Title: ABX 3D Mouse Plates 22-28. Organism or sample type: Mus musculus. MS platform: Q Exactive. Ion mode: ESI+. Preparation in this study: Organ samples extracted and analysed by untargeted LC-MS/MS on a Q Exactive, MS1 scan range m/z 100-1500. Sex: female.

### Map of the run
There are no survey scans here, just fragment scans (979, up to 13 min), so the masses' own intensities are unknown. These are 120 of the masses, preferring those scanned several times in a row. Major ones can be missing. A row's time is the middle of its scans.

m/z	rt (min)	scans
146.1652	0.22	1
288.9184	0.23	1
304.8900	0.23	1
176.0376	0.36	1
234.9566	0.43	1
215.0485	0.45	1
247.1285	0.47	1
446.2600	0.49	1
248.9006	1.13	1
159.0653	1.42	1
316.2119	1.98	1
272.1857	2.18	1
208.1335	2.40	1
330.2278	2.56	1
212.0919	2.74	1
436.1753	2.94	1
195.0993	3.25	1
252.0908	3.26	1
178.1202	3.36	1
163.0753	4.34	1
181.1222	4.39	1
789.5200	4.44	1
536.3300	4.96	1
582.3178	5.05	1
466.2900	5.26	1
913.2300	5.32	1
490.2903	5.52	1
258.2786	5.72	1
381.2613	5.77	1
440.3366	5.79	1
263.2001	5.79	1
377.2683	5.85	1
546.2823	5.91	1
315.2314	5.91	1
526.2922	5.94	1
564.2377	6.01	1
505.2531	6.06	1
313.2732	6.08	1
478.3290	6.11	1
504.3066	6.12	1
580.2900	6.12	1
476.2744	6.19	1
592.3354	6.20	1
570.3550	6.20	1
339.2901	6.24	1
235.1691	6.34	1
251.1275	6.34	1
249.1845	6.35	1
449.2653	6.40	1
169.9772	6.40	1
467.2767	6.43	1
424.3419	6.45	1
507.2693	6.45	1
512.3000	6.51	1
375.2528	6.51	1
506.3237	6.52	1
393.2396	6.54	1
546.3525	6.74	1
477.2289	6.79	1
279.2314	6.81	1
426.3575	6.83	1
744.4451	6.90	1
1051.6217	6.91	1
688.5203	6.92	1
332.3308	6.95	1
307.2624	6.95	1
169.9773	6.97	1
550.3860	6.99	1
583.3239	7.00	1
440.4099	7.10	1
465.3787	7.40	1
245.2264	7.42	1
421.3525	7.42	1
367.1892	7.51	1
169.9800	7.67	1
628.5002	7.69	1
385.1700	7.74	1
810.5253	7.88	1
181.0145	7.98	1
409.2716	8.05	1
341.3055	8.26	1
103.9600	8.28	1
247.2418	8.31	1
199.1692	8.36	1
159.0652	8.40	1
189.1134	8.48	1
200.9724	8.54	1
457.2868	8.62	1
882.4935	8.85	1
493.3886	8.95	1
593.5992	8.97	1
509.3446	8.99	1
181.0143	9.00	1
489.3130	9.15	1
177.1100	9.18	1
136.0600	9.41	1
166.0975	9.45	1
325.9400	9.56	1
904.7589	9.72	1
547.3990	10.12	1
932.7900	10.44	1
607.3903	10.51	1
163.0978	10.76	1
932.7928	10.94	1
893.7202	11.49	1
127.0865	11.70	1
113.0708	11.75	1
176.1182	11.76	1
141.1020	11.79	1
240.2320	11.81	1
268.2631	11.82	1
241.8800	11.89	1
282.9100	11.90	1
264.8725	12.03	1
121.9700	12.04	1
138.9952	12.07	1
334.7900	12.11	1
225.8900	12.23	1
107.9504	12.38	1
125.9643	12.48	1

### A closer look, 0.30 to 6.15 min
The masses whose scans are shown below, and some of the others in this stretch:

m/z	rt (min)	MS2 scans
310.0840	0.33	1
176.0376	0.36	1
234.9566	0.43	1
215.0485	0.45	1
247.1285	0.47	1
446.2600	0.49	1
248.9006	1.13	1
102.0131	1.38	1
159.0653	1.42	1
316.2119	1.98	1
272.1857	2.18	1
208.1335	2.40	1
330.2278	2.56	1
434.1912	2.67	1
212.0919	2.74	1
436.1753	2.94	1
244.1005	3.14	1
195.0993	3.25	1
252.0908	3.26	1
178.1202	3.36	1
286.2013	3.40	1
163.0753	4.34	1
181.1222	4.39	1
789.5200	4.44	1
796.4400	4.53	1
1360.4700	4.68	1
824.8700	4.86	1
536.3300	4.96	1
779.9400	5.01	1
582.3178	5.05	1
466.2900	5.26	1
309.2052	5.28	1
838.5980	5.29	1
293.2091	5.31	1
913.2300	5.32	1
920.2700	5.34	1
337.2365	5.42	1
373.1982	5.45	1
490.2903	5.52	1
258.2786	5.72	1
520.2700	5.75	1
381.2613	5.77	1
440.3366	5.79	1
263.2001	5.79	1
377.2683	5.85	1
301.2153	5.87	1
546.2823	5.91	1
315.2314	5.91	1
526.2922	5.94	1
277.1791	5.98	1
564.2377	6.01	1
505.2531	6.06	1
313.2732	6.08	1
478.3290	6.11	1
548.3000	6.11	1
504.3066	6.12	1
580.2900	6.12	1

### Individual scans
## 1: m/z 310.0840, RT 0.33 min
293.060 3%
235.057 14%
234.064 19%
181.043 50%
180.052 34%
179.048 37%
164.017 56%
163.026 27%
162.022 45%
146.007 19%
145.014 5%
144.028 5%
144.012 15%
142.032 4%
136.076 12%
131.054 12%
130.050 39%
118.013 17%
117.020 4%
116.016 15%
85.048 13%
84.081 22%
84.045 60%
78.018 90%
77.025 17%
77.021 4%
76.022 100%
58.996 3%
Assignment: Low-mass fragments fit 136.076 C8H10NO+, 130.050 C5H8NO3+, 84.081 C5H10N+, 84.045 C4H6NO+. Commonly read as 84.081 (lysine or pipecolate immonium), 84.045 (glutamate or glutamine fragment), though other structures fit. No confident formula. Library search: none.

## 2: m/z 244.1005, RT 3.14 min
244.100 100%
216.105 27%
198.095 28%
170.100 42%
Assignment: Ion C11H18NO3S+, likely [M+H]+ of C11H17NO3S; structure open.
Peak formulas, by exact mass:
  244.100 C11H18NO3S+ precursor
  216.105 C10H18NO2S+ loss of CO
  198.095 C10H16NOS+ loss of CH2O2
  170.100 C9H16NS+ loss of C2H2O3

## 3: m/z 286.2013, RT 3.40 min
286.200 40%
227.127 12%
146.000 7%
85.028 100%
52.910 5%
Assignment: Ion formula probably C15H28NO4+.
Peak formulas, by exact mass:
  286.200 C15H28NO4+ precursor
  227.127 C12H19O4+ loss of C3H9N
  85.028 C4H5O2+

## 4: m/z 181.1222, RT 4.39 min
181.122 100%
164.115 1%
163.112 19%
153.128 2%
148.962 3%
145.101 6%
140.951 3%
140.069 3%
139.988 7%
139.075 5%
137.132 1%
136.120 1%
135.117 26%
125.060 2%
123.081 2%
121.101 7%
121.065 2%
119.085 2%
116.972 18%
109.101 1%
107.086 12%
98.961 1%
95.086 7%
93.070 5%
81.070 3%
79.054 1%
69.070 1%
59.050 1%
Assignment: The ion is C11H17O2+. Possibly formed in the source.
Peak formulas, by exact mass:
  181.122 C11H17O2+ precursor
  163.112 C11H15O+ loss of H2O
  153.128 C10H17O+ loss of CO
  145.101 C11H13+ loss of 2 H2O
  139.075 C8H11O2+ loss of C3H6
  135.117 C10H15+ loss of CH2O2
  125.060 C7H9O2+ loss of C4H8
  123.081 C8H11O+ loss of C3H6O
  121.101 C9H13+ loss of C2H4O2
  121.065 C8H9O+ loss of C3H8O
  119.085 C9H11+ loss of C2H6O2
  109.101 C8H13+ loss of C3H4O2
  107.086 C8H11+ loss of C3H6O2
  95.086 C7H11+ loss of C4H6O2
  93.070 C7H9+ loss of C4H8O2
  81.070 C6H9+
  79.054 C6H7+
  69.070 C5H9+
  59.050 C3H7O+

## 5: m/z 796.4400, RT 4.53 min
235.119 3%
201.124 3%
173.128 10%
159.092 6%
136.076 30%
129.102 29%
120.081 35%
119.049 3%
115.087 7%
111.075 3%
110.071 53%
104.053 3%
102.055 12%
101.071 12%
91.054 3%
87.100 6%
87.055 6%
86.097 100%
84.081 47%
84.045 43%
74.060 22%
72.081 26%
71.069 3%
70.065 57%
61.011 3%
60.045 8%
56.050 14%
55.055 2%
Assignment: Low-mass fragments fit 173.128 C8H17N2O2+, 159.092 C10H11N2+, 136.076 C8H10NO+, 129.102 C6H13N2O+, 120.081 C8H10N+, 115.087 C5H11N2O+, 110.071 C5H8N3+, 102.055 C4H8NO2+, 101.071 C4H9N2O+, 87.055 C3H7N2O+, 86.097 C5H12N+, 84.081 C5H10N+, 84.045 C4H6NO+, 74.060 C3H8NO+, 72.081 C4H10N+, 70.065 C4H8N+, 60.045 C2H6NO+, 56.050 C3H6N+. Commonly read as 136.076 (tyrosine immonium), 120.081 (phenylalanine immonium), 110.071 (histidine immonium), though other structures fit. No confident formula. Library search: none.

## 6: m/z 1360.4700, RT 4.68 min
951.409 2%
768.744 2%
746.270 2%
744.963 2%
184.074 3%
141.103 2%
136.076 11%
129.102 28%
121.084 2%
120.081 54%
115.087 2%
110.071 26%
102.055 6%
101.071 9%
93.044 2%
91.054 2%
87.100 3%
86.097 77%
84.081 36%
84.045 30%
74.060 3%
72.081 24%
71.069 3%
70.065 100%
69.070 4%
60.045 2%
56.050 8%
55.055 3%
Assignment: Low-mass fragments fit 136.076 C8H10NO+, 129.102 C6H13N2O+, 120.081 C8H10N+, 110.071 C5H8N3+, 102.055 C4H8NO2+, 101.071 C4H9N2O+, 86.097 C5H12N+, 84.081 C5H10N+, 84.045 C4H6NO+, 72.081 C4H10N+, 70.065 C4H8N+, 56.050 C3H6N+. Commonly read as 120.081 (phenylalanine immonium), 110.071 (histidine immonium), 84.081 (lysine or pipecolate immonium), though other structures fit. No confident formula. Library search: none.

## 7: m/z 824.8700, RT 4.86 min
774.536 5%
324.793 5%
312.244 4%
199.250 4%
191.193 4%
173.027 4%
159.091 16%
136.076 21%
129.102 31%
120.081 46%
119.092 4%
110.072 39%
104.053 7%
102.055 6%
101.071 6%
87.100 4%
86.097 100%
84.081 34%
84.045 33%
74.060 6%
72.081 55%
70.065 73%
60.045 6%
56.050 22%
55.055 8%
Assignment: Low-mass fragments fit 159.091 C10H11N2+, 136.076 C8H10NO+, 120.081 C8H10N+, 110.072 C5H8N3+, 102.055 C4H8NO2+, 101.071 C4H9N2O+, 86.097 C5H12N+, 84.081 C5H10N+, 84.045 C4H6NO+, 74.060 C3H8NO+, 72.081 C4H10N+, 70.065 C4H8N+, 60.045 C2H6NO+, 56.050 C3H6N+, 55.055 C4H7+. Commonly read as 159.091 (tryptophan immonium), 136.076 (tyrosine immonium), 120.081 (phenylalanine immonium), though other structures fit. No confident formula. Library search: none.

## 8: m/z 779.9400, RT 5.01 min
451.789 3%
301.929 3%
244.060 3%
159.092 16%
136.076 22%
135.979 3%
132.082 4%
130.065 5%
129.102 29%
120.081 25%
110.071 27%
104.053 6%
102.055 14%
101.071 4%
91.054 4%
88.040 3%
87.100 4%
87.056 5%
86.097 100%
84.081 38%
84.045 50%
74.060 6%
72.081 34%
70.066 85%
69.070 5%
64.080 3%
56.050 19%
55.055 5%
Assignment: Low-mass fragments fit 159.092 C10H11N2+, 136.076 C8H10NO+, 130.065 C9H8N+, 129.102 C6H13N2O+, 120.081 C8H10N+, 110.071 C5H8N3+, 102.055 C4H8NO2+, 86.097 C5H12N+, 84.081 C5H10N+, 84.045 C4H6NO+, 74.060 C3H8NO+, 72.081 C4H10N+, 70.066 C4H8N+, 69.070 C5H9+, 56.050 C3H6N+. Commonly read as 159.092 (tryptophan immonium), 136.076 (tyrosine immonium), 120.081 (phenylalanine immonium), though other structures fit. No confident formula. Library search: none.

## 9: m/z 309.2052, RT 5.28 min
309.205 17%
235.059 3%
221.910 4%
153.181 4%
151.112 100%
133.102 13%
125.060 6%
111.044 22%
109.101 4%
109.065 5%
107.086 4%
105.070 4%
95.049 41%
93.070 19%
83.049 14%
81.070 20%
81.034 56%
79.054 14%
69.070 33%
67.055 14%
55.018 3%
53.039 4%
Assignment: Ion formula probably C18H29O4+.
Peak formulas, by exact mass:
  309.205 C18H29O4+ precursor
  151.112 C10H15O+
  133.102 C10H13+
  125.060 C7H9O2+
  111.044 C6H7O2+
  109.065 C7H9O+
  107.086 C8H11+
  105.070 C8H9+
  95.049 C6H7O+
  93.070 C7H9+
  83.049 C5H7O+
  81.070 C6H9+
  81.034 C5H5O+
  79.054 C6H7+
  69.070 C5H9+
  67.055 C5H7+

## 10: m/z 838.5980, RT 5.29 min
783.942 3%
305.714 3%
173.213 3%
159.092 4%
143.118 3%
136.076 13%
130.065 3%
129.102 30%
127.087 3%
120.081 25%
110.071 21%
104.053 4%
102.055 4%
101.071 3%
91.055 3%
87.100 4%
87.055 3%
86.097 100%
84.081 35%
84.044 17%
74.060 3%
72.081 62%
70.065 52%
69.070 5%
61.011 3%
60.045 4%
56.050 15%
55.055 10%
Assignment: Low-mass fragments fit 136.076 C8H10NO+, 129.102 C6H13N2O+, 120.081 C8H10N+, 110.071 C5H8N3+, 86.097 C5H12N+, 84.081 C5H10N+, 84.044 C4H6NO+, 72.081 C4H10N+, 70.065 C4H8N+, 69.070 C5H9+, 56.050 C3H6N+, 55.055 C4H7+. Commonly read as 120.081 (phenylalanine immonium), 110.071 (histidine immonium), 86.097 (leucine or isoleucine immonium), though other structures fit. No confident formula. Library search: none.

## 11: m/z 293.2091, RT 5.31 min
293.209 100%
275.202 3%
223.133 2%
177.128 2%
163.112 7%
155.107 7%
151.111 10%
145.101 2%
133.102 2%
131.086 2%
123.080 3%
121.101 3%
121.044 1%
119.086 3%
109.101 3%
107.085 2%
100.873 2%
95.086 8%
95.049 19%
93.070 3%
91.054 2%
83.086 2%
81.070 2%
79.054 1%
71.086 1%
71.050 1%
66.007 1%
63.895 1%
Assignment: Low-mass fragments fit 155.107 C9H15O2+, 145.101 C11H13+, 123.080 C8H11O+, 121.101 C9H13+, 109.101 C8H13+, 107.085 C8H11+, 95.086 C7H11+, 93.070 C7H9+, 91.054 C7H7+, 83.086 C6H11+, 81.070 C6H9+, 79.054 C6H7+, 71.086 C5H11+, 71.050 C4H7O+. No confident formula. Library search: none.

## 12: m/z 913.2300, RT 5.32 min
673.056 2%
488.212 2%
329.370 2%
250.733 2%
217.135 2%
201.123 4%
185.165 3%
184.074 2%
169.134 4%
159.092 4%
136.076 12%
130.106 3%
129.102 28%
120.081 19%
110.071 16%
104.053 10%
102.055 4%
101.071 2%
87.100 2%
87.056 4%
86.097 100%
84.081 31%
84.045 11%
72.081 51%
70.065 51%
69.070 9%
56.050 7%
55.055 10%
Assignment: Low-mass fragments fit 136.076 C8H10NO+, 129.102 C6H13N2O+, 120.081 C8H10N+, 110.071 C5H8N3+, 86.097 C5H12N+, 84.081 C5H10N+, 84.045 C4H6NO+, 72.081 C4H10N+, 70.065 C4H8N+, 69.070 C5H9+, 56.050 C3H6N+, 55.055 C4H7+. Commonly read as 120.081 (phenylalanine immonium), 110.071 (histidine immonium), 84.081 (lysine or pipecolate immonium), though other structures fit. No confident formula. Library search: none.

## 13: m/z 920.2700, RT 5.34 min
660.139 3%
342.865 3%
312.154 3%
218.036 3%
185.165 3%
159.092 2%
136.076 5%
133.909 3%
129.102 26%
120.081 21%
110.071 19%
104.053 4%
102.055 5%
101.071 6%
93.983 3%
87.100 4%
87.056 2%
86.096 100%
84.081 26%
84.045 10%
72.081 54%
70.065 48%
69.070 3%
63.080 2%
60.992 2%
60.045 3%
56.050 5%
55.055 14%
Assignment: Low-mass fragments fit 136.076 C8H10NO+, 129.102 C6H13N2O+, 120.081 C8H10N+, 110.071 C5H8N3+, 102.055 C4H8NO2+, 101.071 C4H9N2O+, 86.096 C5H12N+, 84.081 C5H10N+, 84.045 C4H6NO+, 72.081 C4H10N+, 70.065 C4H8N+, 56.050 C3H6N+, 55.055 C4H7+. Commonly read as 120.081 (phenylalanine immonium), 110.071 (histidine immonium), 86.096 (leucine or isoleucine immonium), though other structures fit. No confident formula. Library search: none.

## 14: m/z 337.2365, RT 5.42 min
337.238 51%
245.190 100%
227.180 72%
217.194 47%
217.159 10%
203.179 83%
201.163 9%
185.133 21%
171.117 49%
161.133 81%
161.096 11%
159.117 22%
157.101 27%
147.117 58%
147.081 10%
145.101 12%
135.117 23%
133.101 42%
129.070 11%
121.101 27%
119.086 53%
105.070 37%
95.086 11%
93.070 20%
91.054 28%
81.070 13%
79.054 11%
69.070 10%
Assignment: The ion is C20H33O4+.
Peak formulas, by exact mass:
  337.238 C20H33O4+ precursor
  245.190 C17H25O+ loss of C3H8O3
  227.180 C17H23+
  217.194 C16H25+
  217.159 C15H21O+
  203.179 C15H23+
  201.163 C15H21+
  185.133 C14H17+
  171.117 C13H15+
  161.133 C12H17+
  161.096 C11H13O+
  159.117 C12H15+
  157.101 C12H13+
  147.117 C11H15+
  147.081 C10H11O+
  145.101 C11H13+
  135.117 C10H15+
  133.101 C10H13+
  129.070 C10H9+
  121.101 C9H13+
  119.086 C9H11+
  105.070 C8H9+
  95.086 C7H11+
  93.070 C7H9+
  91.054 C7H7+
  81.070 C6H9+
  79.054 C6H7+
  69.070 C5H9+

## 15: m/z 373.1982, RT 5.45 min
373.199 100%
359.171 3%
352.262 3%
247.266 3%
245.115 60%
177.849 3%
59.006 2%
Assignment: Ion formula probably C20H30NaO5+.
Chance of each structure for C20H30O5 [M+Na]+:
  O=C1OC(CO)(COC(=O)C2CCCCC2)CC1=CC1CCCCC1, p=12%
  other, p=88%
Peak formulas, by exact mass:
  373.199 C20H30NaO5+ precursor
  245.115 C13H18NaO3+

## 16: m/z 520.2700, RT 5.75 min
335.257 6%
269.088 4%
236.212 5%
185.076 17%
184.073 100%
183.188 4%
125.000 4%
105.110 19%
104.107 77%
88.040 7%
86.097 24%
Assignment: Low-mass fragments fit 104.107 C5H14NO+, 88.040 C3H6NO2+, 86.097 C5H12N+. Commonly read as 104.107 (choline), though other structures fit. No confident formula. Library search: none.

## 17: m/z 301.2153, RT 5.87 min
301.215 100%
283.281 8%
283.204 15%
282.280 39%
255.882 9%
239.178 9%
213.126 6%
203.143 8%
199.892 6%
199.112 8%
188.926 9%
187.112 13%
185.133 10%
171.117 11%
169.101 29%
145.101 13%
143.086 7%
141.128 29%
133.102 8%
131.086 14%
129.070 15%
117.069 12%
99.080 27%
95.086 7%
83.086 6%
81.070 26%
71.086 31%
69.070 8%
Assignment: The ion is C20H29O2+.
Peak formulas, by exact mass:
  301.215 C20H29O2+ precursor
  203.143 C14H19O+ loss of C6H10O
  199.112 C14H15O+
  187.112 C13H15O+
  185.133 C14H17+
  171.117 C13H15+
  169.101 C13H13+
  145.101 C11H13+
  143.086 C11H11+
  141.128 C9H17O+
  133.102 C10H13+
  131.086 C10H11+
  129.070 C10H9+
  117.069 C9H9+
  99.080 C6H11O+
  95.086 C7H11+
  83.086 C6H11+
  81.070 C6H9+
  71.086 C5H11+
  69.070 C5H9+

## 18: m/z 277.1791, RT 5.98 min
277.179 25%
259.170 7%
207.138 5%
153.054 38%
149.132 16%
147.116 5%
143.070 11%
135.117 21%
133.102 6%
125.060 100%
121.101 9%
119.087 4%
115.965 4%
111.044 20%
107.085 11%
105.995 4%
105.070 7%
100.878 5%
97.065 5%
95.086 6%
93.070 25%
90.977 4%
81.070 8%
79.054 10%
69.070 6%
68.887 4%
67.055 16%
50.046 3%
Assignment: The ion is C17H25O3+.
Peak formulas, by exact mass:
  277.179 C17H25O3+ precursor
  259.170 C17H23O2+ loss of H2O
  207.138 C13H19O2+ loss of C4H6O
  153.054 C8H9O3+
  149.132 C11H17+
  147.116 C11H15+
  143.070 C7H11O3+
  135.117 C10H15+
  133.102 C10H13+
  125.060 C7H9O2+
  121.101 C9H13+
  111.044 C6H7O2+
  107.085 C8H11+
  105.070 C8H9+
  97.065 C6H9O+
  95.086 C7H11+
  93.070 C7H9+
  81.070 C6H9+
  79.054 C6H7+
  69.070 C5H9+
  67.055 C5H7+

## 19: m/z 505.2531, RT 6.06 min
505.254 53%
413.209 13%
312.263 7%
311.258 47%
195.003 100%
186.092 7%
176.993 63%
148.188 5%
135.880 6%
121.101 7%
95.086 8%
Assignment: Lipid LPG 16:1 (C22H43O9P, [M+Na]+); chains and positions are not fixed.
Peak formulas, by exact mass:
  505.254 C22H43NaO9P+ precursor
  413.209 C21H34O6P+
  311.258 C19H35O3+
  195.003 C3H9NaO6P+
  176.993 C3H7NaO5P+
  121.101 C9H13+
  95.086 C7H11+

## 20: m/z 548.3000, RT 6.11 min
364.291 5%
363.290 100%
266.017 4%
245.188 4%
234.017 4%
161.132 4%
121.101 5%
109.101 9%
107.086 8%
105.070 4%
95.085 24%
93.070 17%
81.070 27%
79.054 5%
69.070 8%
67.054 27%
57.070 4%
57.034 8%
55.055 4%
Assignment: The ion is C26H47NO9P+. Likely class: Glycerophospholipids.
Peak formulas, by exact mass:
  363.290 C23H39O3+
  161.132 C12H17+
  121.101 C9H13+
  109.101 C8H13+
  107.086 C8H11+
  95.085 C7H11+
  93.070 C7H9+
  81.070 C6H9+
  79.054 C6H7+
  69.070 C5H9+
  67.054 C5H7+
  57.034 C3H5O+

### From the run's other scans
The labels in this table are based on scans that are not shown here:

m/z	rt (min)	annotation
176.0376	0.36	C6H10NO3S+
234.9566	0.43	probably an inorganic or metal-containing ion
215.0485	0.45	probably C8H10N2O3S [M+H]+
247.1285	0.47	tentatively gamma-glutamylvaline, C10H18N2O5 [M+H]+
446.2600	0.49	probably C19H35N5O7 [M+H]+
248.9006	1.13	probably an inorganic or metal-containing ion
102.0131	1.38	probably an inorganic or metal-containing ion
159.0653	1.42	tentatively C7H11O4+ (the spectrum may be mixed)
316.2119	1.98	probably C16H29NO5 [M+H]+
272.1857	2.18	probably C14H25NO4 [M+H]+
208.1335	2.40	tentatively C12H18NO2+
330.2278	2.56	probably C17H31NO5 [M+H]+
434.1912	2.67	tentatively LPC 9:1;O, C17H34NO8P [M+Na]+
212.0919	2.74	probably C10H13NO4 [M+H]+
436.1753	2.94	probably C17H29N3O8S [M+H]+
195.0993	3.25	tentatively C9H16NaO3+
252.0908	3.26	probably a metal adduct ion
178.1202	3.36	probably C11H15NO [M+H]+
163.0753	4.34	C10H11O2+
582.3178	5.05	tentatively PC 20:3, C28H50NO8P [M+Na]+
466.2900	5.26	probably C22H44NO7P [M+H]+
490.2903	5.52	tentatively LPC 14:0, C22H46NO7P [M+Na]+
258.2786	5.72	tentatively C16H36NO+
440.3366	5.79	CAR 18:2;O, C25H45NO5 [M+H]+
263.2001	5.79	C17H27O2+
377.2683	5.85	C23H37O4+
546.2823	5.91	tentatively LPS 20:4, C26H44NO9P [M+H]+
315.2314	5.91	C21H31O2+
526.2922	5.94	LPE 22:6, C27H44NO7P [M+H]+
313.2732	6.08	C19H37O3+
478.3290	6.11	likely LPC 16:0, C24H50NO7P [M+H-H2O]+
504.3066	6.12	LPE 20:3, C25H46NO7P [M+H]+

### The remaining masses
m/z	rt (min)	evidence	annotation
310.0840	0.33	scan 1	no label
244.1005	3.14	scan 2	probably C11H17NO3S [M+H]+
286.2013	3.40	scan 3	tentatively C15H28NO4+
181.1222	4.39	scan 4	C11H17O2+
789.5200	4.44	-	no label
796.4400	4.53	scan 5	no label
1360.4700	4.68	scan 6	no label
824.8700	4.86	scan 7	no label
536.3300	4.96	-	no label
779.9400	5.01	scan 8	no label
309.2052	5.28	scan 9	tentatively C18H29O4+
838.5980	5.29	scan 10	no label
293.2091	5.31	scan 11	no label
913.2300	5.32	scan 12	no label
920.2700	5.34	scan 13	no label
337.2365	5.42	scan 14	C20H33O4+
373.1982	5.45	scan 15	tentatively C20H30NaO5+
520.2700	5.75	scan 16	no label
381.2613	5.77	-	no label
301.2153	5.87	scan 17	C20H29O2+
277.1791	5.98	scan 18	C17H25O3+
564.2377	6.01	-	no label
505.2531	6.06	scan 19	LPG 16:1, C22H43O9P [M+Na]+
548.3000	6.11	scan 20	C26H47NO9P+
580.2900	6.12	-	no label